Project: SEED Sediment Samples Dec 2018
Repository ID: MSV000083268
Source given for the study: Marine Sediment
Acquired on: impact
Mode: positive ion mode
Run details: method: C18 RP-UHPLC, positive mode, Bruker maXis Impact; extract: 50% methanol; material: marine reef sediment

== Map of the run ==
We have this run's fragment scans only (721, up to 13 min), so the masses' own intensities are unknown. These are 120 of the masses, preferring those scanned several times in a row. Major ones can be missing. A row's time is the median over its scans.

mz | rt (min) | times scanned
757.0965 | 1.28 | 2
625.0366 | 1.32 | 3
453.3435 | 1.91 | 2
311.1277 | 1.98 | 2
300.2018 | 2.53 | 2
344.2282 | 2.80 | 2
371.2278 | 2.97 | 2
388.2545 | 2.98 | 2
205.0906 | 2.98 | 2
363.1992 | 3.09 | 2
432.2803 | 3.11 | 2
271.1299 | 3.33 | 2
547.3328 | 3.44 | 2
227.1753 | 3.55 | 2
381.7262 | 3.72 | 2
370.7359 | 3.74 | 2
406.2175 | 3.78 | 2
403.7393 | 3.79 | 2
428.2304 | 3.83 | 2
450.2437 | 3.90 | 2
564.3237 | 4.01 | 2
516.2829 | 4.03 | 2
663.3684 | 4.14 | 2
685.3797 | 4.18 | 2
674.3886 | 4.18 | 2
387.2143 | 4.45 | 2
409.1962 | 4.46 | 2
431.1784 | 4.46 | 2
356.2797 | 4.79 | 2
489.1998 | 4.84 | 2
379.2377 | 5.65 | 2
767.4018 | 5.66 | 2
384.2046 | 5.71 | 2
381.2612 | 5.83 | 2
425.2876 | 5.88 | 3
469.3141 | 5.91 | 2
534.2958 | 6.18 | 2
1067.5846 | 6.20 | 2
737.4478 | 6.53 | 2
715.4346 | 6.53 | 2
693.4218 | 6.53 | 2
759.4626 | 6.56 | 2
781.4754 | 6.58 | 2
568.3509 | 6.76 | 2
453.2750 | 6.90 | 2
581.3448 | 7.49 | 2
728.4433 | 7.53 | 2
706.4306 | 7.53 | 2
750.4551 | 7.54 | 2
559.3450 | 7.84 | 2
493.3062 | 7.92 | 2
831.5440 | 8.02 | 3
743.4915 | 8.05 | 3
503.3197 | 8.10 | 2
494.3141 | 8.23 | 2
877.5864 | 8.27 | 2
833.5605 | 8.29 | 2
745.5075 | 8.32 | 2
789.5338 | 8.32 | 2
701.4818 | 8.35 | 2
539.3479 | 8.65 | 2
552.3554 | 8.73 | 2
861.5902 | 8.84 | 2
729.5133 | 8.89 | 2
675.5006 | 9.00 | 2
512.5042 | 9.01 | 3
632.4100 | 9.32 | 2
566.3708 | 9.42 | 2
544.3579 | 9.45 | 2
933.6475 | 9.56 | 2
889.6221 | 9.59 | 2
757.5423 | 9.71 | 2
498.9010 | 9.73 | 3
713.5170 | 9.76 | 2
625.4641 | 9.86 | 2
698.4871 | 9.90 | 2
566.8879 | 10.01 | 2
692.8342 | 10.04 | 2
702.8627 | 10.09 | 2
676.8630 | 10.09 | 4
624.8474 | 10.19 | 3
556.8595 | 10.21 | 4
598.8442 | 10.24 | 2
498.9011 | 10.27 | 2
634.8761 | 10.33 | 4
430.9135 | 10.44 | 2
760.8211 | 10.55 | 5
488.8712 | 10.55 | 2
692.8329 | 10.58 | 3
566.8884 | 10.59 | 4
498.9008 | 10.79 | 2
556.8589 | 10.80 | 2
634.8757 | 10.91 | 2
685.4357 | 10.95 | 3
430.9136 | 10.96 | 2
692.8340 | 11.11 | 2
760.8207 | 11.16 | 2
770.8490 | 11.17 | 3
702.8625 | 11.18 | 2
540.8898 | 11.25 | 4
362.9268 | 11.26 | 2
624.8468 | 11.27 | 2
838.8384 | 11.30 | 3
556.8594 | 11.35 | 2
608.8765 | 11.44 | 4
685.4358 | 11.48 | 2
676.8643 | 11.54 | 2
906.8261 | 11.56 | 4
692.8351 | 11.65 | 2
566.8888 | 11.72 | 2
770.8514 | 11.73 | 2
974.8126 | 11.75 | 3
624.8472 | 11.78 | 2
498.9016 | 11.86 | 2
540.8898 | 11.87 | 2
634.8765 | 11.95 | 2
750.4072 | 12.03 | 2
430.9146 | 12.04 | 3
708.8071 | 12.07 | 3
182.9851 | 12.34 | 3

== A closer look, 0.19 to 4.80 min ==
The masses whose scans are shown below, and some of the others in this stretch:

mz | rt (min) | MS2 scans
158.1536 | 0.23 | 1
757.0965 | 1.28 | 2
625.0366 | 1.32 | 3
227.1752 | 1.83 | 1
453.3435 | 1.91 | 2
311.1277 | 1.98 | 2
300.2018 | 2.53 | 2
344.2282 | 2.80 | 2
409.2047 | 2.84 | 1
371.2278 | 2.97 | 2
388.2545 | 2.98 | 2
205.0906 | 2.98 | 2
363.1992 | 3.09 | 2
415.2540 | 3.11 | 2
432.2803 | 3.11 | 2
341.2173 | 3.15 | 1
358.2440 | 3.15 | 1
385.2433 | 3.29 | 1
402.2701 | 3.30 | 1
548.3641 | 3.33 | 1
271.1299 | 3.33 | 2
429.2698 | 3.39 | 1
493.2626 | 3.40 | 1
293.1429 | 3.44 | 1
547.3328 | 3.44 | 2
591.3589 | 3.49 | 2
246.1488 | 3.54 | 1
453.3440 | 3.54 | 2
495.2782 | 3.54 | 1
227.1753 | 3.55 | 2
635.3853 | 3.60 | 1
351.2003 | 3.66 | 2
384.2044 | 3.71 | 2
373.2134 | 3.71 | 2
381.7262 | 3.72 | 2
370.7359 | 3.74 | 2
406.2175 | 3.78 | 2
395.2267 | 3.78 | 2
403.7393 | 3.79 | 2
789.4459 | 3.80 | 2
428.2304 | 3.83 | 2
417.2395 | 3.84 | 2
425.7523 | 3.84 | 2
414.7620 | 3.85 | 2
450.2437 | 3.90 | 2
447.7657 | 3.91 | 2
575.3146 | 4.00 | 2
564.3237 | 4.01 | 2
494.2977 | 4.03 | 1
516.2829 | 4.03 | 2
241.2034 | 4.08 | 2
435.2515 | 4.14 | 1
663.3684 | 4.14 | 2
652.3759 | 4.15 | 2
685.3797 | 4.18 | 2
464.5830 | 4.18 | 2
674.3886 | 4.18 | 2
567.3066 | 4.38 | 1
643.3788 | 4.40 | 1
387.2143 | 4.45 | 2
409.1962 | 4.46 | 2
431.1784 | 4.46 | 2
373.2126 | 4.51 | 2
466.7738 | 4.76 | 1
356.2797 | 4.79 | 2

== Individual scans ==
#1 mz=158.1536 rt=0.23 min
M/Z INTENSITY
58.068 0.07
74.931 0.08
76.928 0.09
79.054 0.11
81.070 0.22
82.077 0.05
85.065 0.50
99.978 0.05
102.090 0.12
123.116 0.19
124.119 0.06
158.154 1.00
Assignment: [M+H]+ of C9H19NO; best candidate, uncertain: 2,2,6,6-Tetramethyl-4-piperidinol, CC1(C)CC(O)CC(C)(C)N1. (p = 0.52).
Possible structures for C9H19NO [M+H]+ (probability): 0.52 2,2,6,6-Tetramethyl-4-piperidinol, CC1(C)CC(O)CC(C)(C)N1 | 0.06 6-ethyl-2,2-dimethylpiperidin-4-ol, CCC1CC(O)CC(C)(C)N1 | 0.03 5-amino-1,3,3-trimethylcyclohexan-1-ol, CC1(C)CC(N)CC(C)(O)C1 | 0.39 not listed
Assigned peaks: 158.154: C9H20NO+ precursor | 123.116: C9H15+ loss of H2O + NH3 | 102.090: C5H12NO+ loss of C4H8 | 85.065: C5H9O+ loss of C4H11N | 81.070: C6H9+ | 79.054: C6H7+

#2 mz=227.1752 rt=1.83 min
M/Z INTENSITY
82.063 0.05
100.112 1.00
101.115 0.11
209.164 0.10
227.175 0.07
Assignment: Ion C12H23N2O2+, likely [M+H]+ of C12H22N2O2; structure open. (p = 0.86).
Possible structures for C12H22N2O2 [M+H]+ (probability): 0.43 1,8-diazacyclotetradecane-2,7-dione, O=C1CCCCC(=O)NCCCCCCN1 | 0.57 not listed
Assigned peaks: 227.175: C12H23N2O2+ precursor | 209.164: C12H21N2O+ loss of H2O | 100.112: C6H14N+

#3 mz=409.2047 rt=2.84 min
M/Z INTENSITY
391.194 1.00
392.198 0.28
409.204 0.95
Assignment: Tentative composition C23H29N4OS+. This scan alone may not settle the call. (p = 0.59).
Assigned peaks: 409.204: C23H29N4OS+ precursor | 391.194: C23H27N4S+ loss of H2O

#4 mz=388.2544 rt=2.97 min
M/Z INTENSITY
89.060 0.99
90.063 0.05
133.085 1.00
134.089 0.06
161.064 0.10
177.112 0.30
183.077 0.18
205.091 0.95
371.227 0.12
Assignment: [M+NH4]+ of C16H34O9; best candidate, uncertain: Octaethylene glycol, OCCOCCOCCOCCOCCOCCOCCOCCO. (p = 0.68). Likely class: Organooxygen compounds.
Possible structures for C16H34O9 [M+NH4]+ (probability): 0.68 Octaethylene glycol, OCCOCCOCCOCCOCCOCCOCCOCCO | 0.32 not listed
Assigned peaks: 371.227: C16H35O9+ loss of NH3 | 177.112: C8H17O4+ | 133.085: C6H13O3+ | 89.060: C4H9O2+

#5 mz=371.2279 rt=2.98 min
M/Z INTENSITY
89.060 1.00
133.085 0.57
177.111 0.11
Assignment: Comes out with scan 4, and together they fit one molecule, C16H34O9, as [M+NH4]+ there and [M+H]+ here. C16H34O9, seen as [M+H]+; assigned to Octaethylene glycol, OCCOCCOCCOCCOCCOCCOCCOCCO. (p = 0.92). Likely class: Organooxygen compounds.
Possible structures for C16H34O9 [M+H]+ (probability): 0.92 Octaethylene glycol, OCCOCCOCCOCCOCCOCCOCCOCCO | 0.08 not listed
Assigned peaks: 177.111: C8H17O4+ from *CCOCCOCCOCCO | 133.085: C6H13O3+ from *CCOCCOCCO | 89.060: C4H9O2+ from *CCOCCO

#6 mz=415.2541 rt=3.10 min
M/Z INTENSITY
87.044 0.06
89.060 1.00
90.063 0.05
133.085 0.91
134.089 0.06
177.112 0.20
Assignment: Putatively Nonaethylene glycol (C18H38O10, [M+H]+): OCCOCCOCCOCCOCCOCCOCCOCCOCCO A positional isomer or stereoisomer could give the same spectrum. Belongs to Organic oxygen compounds / Organooxygen compounds.
Assigned peaks: 177.112: C8H17O4+ from *CCOCCOCCOCCO | 133.085: C6H13O3+ from *CCOCCOCCO | 89.060: C4H9O2+ from *CCOCCO | 87.044: C4H7O2+

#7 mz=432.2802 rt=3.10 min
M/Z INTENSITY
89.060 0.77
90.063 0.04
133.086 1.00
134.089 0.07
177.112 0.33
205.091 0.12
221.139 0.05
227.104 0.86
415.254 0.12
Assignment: Elutes with scan 6, and the two masses fit one molecule, C18H38O10, as [M+H]+ there and [M+NH4]+ here. [M+NH4]+ of C18H38O10, probably Nonaethylene glycol, OCCOCCOCCOCCOCCOCCOCCOCCOCCO. (p = 0.84). Likely class: Organooxygen compounds.
Possible structures for C18H38O10 [M+NH4]+ (probability): 0.84 Nonaethylene glycol, OCCOCCOCCOCCOCCOCCOCCOCCOCCO | 0.16 not listed
Assigned peaks: 415.254: C18H39O10+ loss of NH3 | 221.139: C10H21O5+ from *CCOCCOCCOCCOCCO | 177.112: C8H17O4+ from *CCOCCOCCOCCO | 133.086: C6H13O3+ from *CCOCCOCCO | 89.060: C4H9O2+ from *CCOCCO

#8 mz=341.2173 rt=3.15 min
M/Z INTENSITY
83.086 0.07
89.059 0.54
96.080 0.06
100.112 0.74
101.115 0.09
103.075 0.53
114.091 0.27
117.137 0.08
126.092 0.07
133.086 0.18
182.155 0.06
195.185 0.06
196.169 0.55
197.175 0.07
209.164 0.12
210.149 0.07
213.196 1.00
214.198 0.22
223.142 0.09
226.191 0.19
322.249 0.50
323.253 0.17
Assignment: Tentative composition C15H33O8+.

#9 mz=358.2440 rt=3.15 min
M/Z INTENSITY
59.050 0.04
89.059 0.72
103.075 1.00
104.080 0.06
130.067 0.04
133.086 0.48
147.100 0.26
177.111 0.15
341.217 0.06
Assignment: [M+NH4]+ of C15H32O8, probably COCCOCCOCCOCCOCCOCCOCCO. (p = 0.75).
Possible structures for C15H32O8 [M+NH4]+ (probability): 0.75 COCCOCCOCCOCCOCCOCCOCCO | 0.25 not listed
Assigned peaks: 341.217: C15H33O8+ loss of NH3 | 177.111: C8H17O4+ | 133.086: C6H13O3+ | 103.075: C5H11O2+ from *CCOCCOC | 89.059: C4H9O2+ | 59.050: C3H7O+

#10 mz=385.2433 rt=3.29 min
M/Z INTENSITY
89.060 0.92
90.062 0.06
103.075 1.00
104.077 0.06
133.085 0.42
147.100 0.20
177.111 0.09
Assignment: [M+H]+ of C17H36O9; best candidate, uncertain: COCCOCCOCCOCCOCCOCCOCCOCCO. (p = 0.67). Likely class: Organooxygen compounds.
Possible structures for C17H36O9 [M+H]+ (probability): 0.67 COCCOCCOCCOCCOCCOCCOCCOCCO | 0.33 not listed
Assigned peaks: 177.111: C8H17O4+ | 133.085: C6H13O3+ | 103.075: C5H11O2+ | 89.060: C4H9O2+

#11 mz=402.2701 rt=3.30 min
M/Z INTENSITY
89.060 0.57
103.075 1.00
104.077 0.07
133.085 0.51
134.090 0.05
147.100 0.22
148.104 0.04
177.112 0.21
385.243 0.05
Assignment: Elutes with scan 10, and the two masses fit one molecule, C17H36O9, as [M+H]+ there and [M+NH4]+ here. [M+NH4]+ of C17H36O9, probably COCCOCCOCCOCCOCCOCCOCCOCCO. (p = 0.77).
Possible structures for C17H36O9 [M+NH4]+ (probability): 0.77 COCCOCCOCCOCCOCCOCCOCCOCCO | 0.23 not listed
Assigned peaks: 385.243: C17H37O9+ loss of NH3 | 177.112: C8H17O4+ | 133.085: C6H13O3+ | 103.075: C5H11O2+ from *CCOCCOC | 89.060: C4H9O2+

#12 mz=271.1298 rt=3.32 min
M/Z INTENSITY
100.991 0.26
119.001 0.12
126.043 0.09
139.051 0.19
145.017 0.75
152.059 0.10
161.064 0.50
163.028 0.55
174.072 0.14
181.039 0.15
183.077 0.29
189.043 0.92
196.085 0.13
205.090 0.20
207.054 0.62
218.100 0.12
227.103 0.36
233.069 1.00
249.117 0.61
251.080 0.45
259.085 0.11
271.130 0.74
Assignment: Likely calcium adduct ion: CaC9H24N2O3Na+. (p = 0.55)

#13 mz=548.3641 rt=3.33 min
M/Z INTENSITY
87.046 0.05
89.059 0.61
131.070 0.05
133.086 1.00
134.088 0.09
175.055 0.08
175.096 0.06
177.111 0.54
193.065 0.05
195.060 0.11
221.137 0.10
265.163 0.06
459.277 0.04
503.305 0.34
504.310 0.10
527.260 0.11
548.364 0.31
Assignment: Ion C24H54NO12+, likely [M+NH4]+ of C24H50O12; structure open. (p = 0.90). Likely class: Organooxygen compounds.
Possible structures for C24H50O12 [M+NH4]+ (probability): 0.13 CCOCCOCCOCCOCCOCCOCCOCCOCCOCCOCCOCCO (in silico) | 0.87 not listed
Assigned peaks: 548.364: C24H54NO12+ precursor | 503.305: C22H47O12+ loss of C2H7N | 265.163: C12H25O6+ | 221.137: C10H21O5+ | 193.065: C14H9O+ | 177.111: C8H17O4+ | 175.096: C8H15O4+ | 133.086: C6H13O3+ | 131.070: C6H11O3+ | 89.059: C4H9O2+

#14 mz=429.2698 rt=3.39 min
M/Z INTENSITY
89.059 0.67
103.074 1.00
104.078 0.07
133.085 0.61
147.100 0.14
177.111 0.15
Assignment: [M+H]+ of C19H40O10, probably nonaethylene glycol monomethyl ether, COCCOCCOCCOCCOCCOCCOCCOCCOCCO. (p = 0.76). Likely class: Organooxygen compounds.
Possible structures for C19H40O10 [M+H]+ (probability): 0.76 nonaethylene glycol monomethyl ether, COCCOCCOCCOCCOCCOCCOCCOCCOCCO | 0.24 not listed
Assigned peaks: 177.111: C8H17O4+ | 133.085: C6H13O3+ | 103.074: C5H11O2+ from *CCOCCOC | 89.059: C4H9O2+

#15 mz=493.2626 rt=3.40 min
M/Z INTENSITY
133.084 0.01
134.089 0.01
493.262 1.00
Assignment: Ion formula C21H42NaO11+; adduct and structure open. This ion alone may not settle the call.

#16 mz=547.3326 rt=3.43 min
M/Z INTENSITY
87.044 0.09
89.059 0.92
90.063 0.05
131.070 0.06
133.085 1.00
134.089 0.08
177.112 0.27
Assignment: [M+H]+ of C24H50O13, probably dodecaethylene glycol, OCCOCCOCCOCCOCCOCCOCCOCCOCCOCCOCCOCCO. (p = 0.83). Likely class: Organooxygen compounds.
Possible structures for C24H50O13 [M+H]+ (probability): 0.83 dodecaethylene glycol, OCCOCCOCCOCCOCCOCCOCCOCCOCCOCCOCCOCCO | 0.17 not listed
Assigned peaks: 177.112: C8H17O4+ from *CCOCCOCCOCCO | 133.085: C6H13O3+ from *CCOCCOCCO | 131.070: C6H11O3+ | 89.059: C4H9O2+ from *CCOCCO | 87.044: C4H7O2+

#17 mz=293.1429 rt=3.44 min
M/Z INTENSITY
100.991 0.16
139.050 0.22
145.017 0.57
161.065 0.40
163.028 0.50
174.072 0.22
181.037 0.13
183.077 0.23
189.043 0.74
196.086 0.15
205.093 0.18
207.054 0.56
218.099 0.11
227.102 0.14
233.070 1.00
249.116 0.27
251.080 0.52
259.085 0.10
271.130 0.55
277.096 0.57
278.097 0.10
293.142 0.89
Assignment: Likely calcium adduct ion: CaC15H25O3+. (p = 0.55)

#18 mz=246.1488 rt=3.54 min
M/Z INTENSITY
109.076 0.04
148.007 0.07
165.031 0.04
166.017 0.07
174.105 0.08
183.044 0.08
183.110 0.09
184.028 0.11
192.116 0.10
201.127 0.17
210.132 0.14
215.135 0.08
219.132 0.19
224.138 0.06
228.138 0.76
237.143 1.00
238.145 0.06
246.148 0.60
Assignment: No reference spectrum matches. No confident formula. Losses from the precursor: H2O to 228.138, CH3NO to 201.127, 3 H2O to 192.116.

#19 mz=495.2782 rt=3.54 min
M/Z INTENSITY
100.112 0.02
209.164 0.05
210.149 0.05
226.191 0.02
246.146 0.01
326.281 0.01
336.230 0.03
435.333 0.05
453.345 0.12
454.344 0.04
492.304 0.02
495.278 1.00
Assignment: Tentative composition C21H44NaO11+. This ion alone may not settle the call.

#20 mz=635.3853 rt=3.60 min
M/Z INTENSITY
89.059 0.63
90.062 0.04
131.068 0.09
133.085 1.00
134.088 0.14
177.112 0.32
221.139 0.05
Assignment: [M+H]+ of C28H58O15; best candidate, uncertain: HO-PEG14-OH, OCCOCCOCCOCCOCCOCCOCCOCCOCCOCCOCCOCCOCCOCCO. This ion alone may not settle the call. (p = 0.52).
Assigned peaks: 177.112: C8H17O4+ | 133.085: C6H13O3+ | 89.059: C4H9O2+

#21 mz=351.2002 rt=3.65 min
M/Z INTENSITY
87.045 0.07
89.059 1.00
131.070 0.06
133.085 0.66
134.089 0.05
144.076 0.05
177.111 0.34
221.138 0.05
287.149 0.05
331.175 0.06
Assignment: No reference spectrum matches. No confident formula. Fragments with one fitting formula: 144.076 C5H10N3O2+, 133.085 C6H13O3+, 131.070 C6H11O3+, 89.059 C4H9O2+.

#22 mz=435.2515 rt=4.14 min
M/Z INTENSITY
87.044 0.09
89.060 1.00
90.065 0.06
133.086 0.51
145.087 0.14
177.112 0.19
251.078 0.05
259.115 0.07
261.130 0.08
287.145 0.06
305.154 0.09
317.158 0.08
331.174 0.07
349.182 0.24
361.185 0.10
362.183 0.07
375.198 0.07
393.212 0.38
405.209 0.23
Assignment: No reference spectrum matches. No confident formula. Fragments with one fitting formula: 133.086 C6H13O3+, 89.060 C4H9O2+, 87.044 C4H7O2+.

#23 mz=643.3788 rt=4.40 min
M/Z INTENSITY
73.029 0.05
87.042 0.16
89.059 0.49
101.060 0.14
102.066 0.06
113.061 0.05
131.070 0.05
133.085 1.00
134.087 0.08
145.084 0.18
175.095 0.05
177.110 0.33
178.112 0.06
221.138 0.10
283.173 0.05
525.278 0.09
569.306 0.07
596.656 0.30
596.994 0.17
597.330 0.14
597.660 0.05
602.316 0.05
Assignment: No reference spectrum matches. No confident formula. Fragments with one fitting formula: 102.066 C3H8N3O+, 101.060 C5H9O2+, 73.029 C3H5O2+.

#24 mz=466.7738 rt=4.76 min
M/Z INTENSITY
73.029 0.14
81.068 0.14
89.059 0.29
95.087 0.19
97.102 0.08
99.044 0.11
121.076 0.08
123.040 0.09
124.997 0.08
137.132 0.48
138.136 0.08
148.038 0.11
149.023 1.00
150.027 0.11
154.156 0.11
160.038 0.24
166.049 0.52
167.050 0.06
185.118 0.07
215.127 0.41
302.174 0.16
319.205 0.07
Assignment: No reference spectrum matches. No confident formula. Fragments with one fitting formula: 137.132 C10H17+, 121.076 C7H9N2+, 99.044 C5H7O2+, 89.059 C4H9O2+, 73.029 C3H5O2+.

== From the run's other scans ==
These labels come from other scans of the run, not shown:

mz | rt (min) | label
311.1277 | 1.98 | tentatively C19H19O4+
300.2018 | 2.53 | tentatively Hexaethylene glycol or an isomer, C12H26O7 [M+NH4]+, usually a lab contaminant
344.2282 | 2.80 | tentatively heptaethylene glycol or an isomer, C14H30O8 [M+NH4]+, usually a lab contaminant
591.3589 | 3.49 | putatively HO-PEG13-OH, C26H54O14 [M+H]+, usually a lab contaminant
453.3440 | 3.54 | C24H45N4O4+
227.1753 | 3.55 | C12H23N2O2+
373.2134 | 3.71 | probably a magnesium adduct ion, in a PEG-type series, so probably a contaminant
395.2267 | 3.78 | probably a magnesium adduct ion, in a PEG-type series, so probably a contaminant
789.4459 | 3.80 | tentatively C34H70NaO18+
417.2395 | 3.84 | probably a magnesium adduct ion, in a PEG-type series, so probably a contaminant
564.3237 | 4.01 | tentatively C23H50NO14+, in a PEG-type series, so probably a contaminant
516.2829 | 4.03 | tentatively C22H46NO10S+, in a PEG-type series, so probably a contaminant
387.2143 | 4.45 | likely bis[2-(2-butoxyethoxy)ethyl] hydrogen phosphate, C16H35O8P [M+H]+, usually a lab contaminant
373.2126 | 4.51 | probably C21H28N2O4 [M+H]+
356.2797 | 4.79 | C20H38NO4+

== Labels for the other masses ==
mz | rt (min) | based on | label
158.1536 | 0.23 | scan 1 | tentatively 2,2,6,6-Tetramethyl-4-piperidinol, C9H19NO [M+H]+, usually a lab contaminant
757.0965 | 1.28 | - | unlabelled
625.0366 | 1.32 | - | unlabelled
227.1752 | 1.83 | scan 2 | probably C12H22N2O2 [M+H]+
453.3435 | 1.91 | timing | probably [2M+H]+ of the molecule that gives 227.1752 (C12H22N2O2)
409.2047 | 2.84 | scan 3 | tentatively C23H29N4OS+
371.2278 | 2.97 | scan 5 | Octaethylene glycol, C16H34O9 [M+H]+, usually a lab contaminant
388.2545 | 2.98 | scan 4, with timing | probably [M+NH4]+ of the molecule that gives 371.2278 (Octaethylene glycol), usually a lab contaminant
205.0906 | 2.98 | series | probably an ethoxylated polymer, in a series with steps of C2H4O
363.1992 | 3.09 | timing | probably [M+Na]+ of the molecule that gives 358.2440 (likely COCCOCCOCCOCCOCCOCCOCCO), usually a lab contaminant
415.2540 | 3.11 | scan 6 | putatively Nonaethylene glycol, C18H38O10 [M+H]+, usually a lab contaminant
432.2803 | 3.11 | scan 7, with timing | probably [M+NH4]+ of the molecule that gives 415.2540 (putatively Nonaethylene glycol), usually a lab contaminant
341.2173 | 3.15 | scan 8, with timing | probably [M+H]+ of the molecule that gives 358.2440 (likely COCCOCCOCCOCCOCCOCCOCCO), usually a lab contaminant
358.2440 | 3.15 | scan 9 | likely COCCOCCOCCOCCOCCOCCOCCO, C15H32O8 [M+NH4]+, usually a lab contaminant
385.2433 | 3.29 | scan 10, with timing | probably [M+H]+ of the molecule that gives 402.2701 (likely COCCOCCOCCOCCOCCOCCOCCOCCO), usually a lab contaminant
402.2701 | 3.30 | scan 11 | likely COCCOCCOCCOCCOCCOCCOCCOCCO, C17H36O9 [M+NH4]+, usually a lab contaminant
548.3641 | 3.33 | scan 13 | probably C24H50O12 [M+NH4]+
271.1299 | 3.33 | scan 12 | probably a calcium adduct ion, in a PEG-type series, so probably a contaminant
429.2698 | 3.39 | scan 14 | likely nonaethylene glycol monomethyl ether, C19H40O10 [M+H]+, usually a lab contaminant
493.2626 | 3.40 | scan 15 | probably C21H42NaO11+
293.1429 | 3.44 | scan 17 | probably a calcium adduct ion, in a PEG-type series, so probably a contaminant
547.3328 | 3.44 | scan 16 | likely dodecaethylene glycol, C24H50O13 [M+H]+, usually a lab contaminant
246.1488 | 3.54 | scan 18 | unlabelled
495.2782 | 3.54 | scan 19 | tentatively C21H44NaO11+
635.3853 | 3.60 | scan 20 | tentatively HO-PEG14-OH, C28H58O15 [M+H]+, usually a lab contaminant
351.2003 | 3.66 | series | probably an ethoxylated polymer, in a series with steps of C2H4O
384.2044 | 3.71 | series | probably an ethoxylated polymer, in a series with steps of C2H4O
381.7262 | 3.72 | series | probably an ethoxylated polymer, in a series with steps of C2H4O
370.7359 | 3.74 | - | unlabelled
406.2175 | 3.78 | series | probably an ethoxylated polymer, in a series with steps of C2H4O
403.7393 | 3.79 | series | probably an ethoxylated polymer, in a series with steps of C2H4O
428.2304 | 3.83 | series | probably an ethoxylated polymer, in a series with steps of C2H4O
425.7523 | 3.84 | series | probably an ethoxylated polymer, in a series with steps of C2H4O
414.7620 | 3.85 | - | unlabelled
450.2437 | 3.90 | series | probably an ethoxylated polymer, in a series with steps of C2H4O
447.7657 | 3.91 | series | probably an ethoxylated polymer, in a series with steps of C2H4O
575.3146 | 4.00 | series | probably an ethoxylated polymer, in a series with steps of C2H4O
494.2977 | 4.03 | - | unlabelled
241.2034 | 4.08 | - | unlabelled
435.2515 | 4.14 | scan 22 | unlabelled
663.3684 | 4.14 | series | probably an ethoxylated polymer, in a series with steps of C2H4O
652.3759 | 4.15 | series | probably an ethoxylated polymer, in a series with steps of C2H4O
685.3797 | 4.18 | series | probably an ethoxylated polymer, in a series with steps of C2H4O
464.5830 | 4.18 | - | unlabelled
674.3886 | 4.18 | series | probably an ethoxylated polymer, in a series with steps of C2H4O
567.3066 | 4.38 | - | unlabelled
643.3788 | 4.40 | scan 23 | unlabelled
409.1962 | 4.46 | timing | probably [M+Na]+ of the molecule that gives 387.2143 (C16H35O8P), usually a lab contaminant
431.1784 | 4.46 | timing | probably [M+2Na-H]+ of the molecule that gives 387.2143 (C16H35O8P), usually a lab contaminant
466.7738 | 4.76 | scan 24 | unlabelled

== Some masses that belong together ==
- At 1.83 min, 2 masses probably come from one molecule, C12H22N2O2: 227.1752 [M+H]+ and 453.3435 [2M+H]+.
- At 2.97 min, 2 masses probably come from one molecule, Octaethylene glycol (C16H34O9), usually a lab contaminant: 371.2278 [M+H]+ and 388.2545 [M+NH4]+.
- At 3.11 min, 2 masses probably come from one molecule, putatively Nonaethylene glycol (C18H38O10), usually a lab contaminant: 415.2540 [M+H]+ and 432.2803 [M+NH4]+.
- At 3.15 min, 3 masses probably come from one molecule, likely COCCOCCOCCOCCOCCOCCOCCO (C15H32O8), usually a lab contaminant: 358.2440 [M+NH4]+, 341.2173 [M+H]+ and 363.1992 [M+Na]+.
- At 3.30 min, 2 masses probably come from one molecule, likely COCCOCCOCCOCCOCCOCCOCCOCCO (C17H36O9), usually a lab contaminant: 402.2701 [M+NH4]+ and 385.2433 [M+H]+.
- At 4.45 min, 3 masses probably come from one molecule, likely bis[2-(2-butoxyethoxy)ethyl] hydrogen phosphate (C16H35O8P), usually a lab contaminant: 387.2143 [M+H]+, 409.1962 [M+Na]+ and 431.1784 [M+2Na-H]+.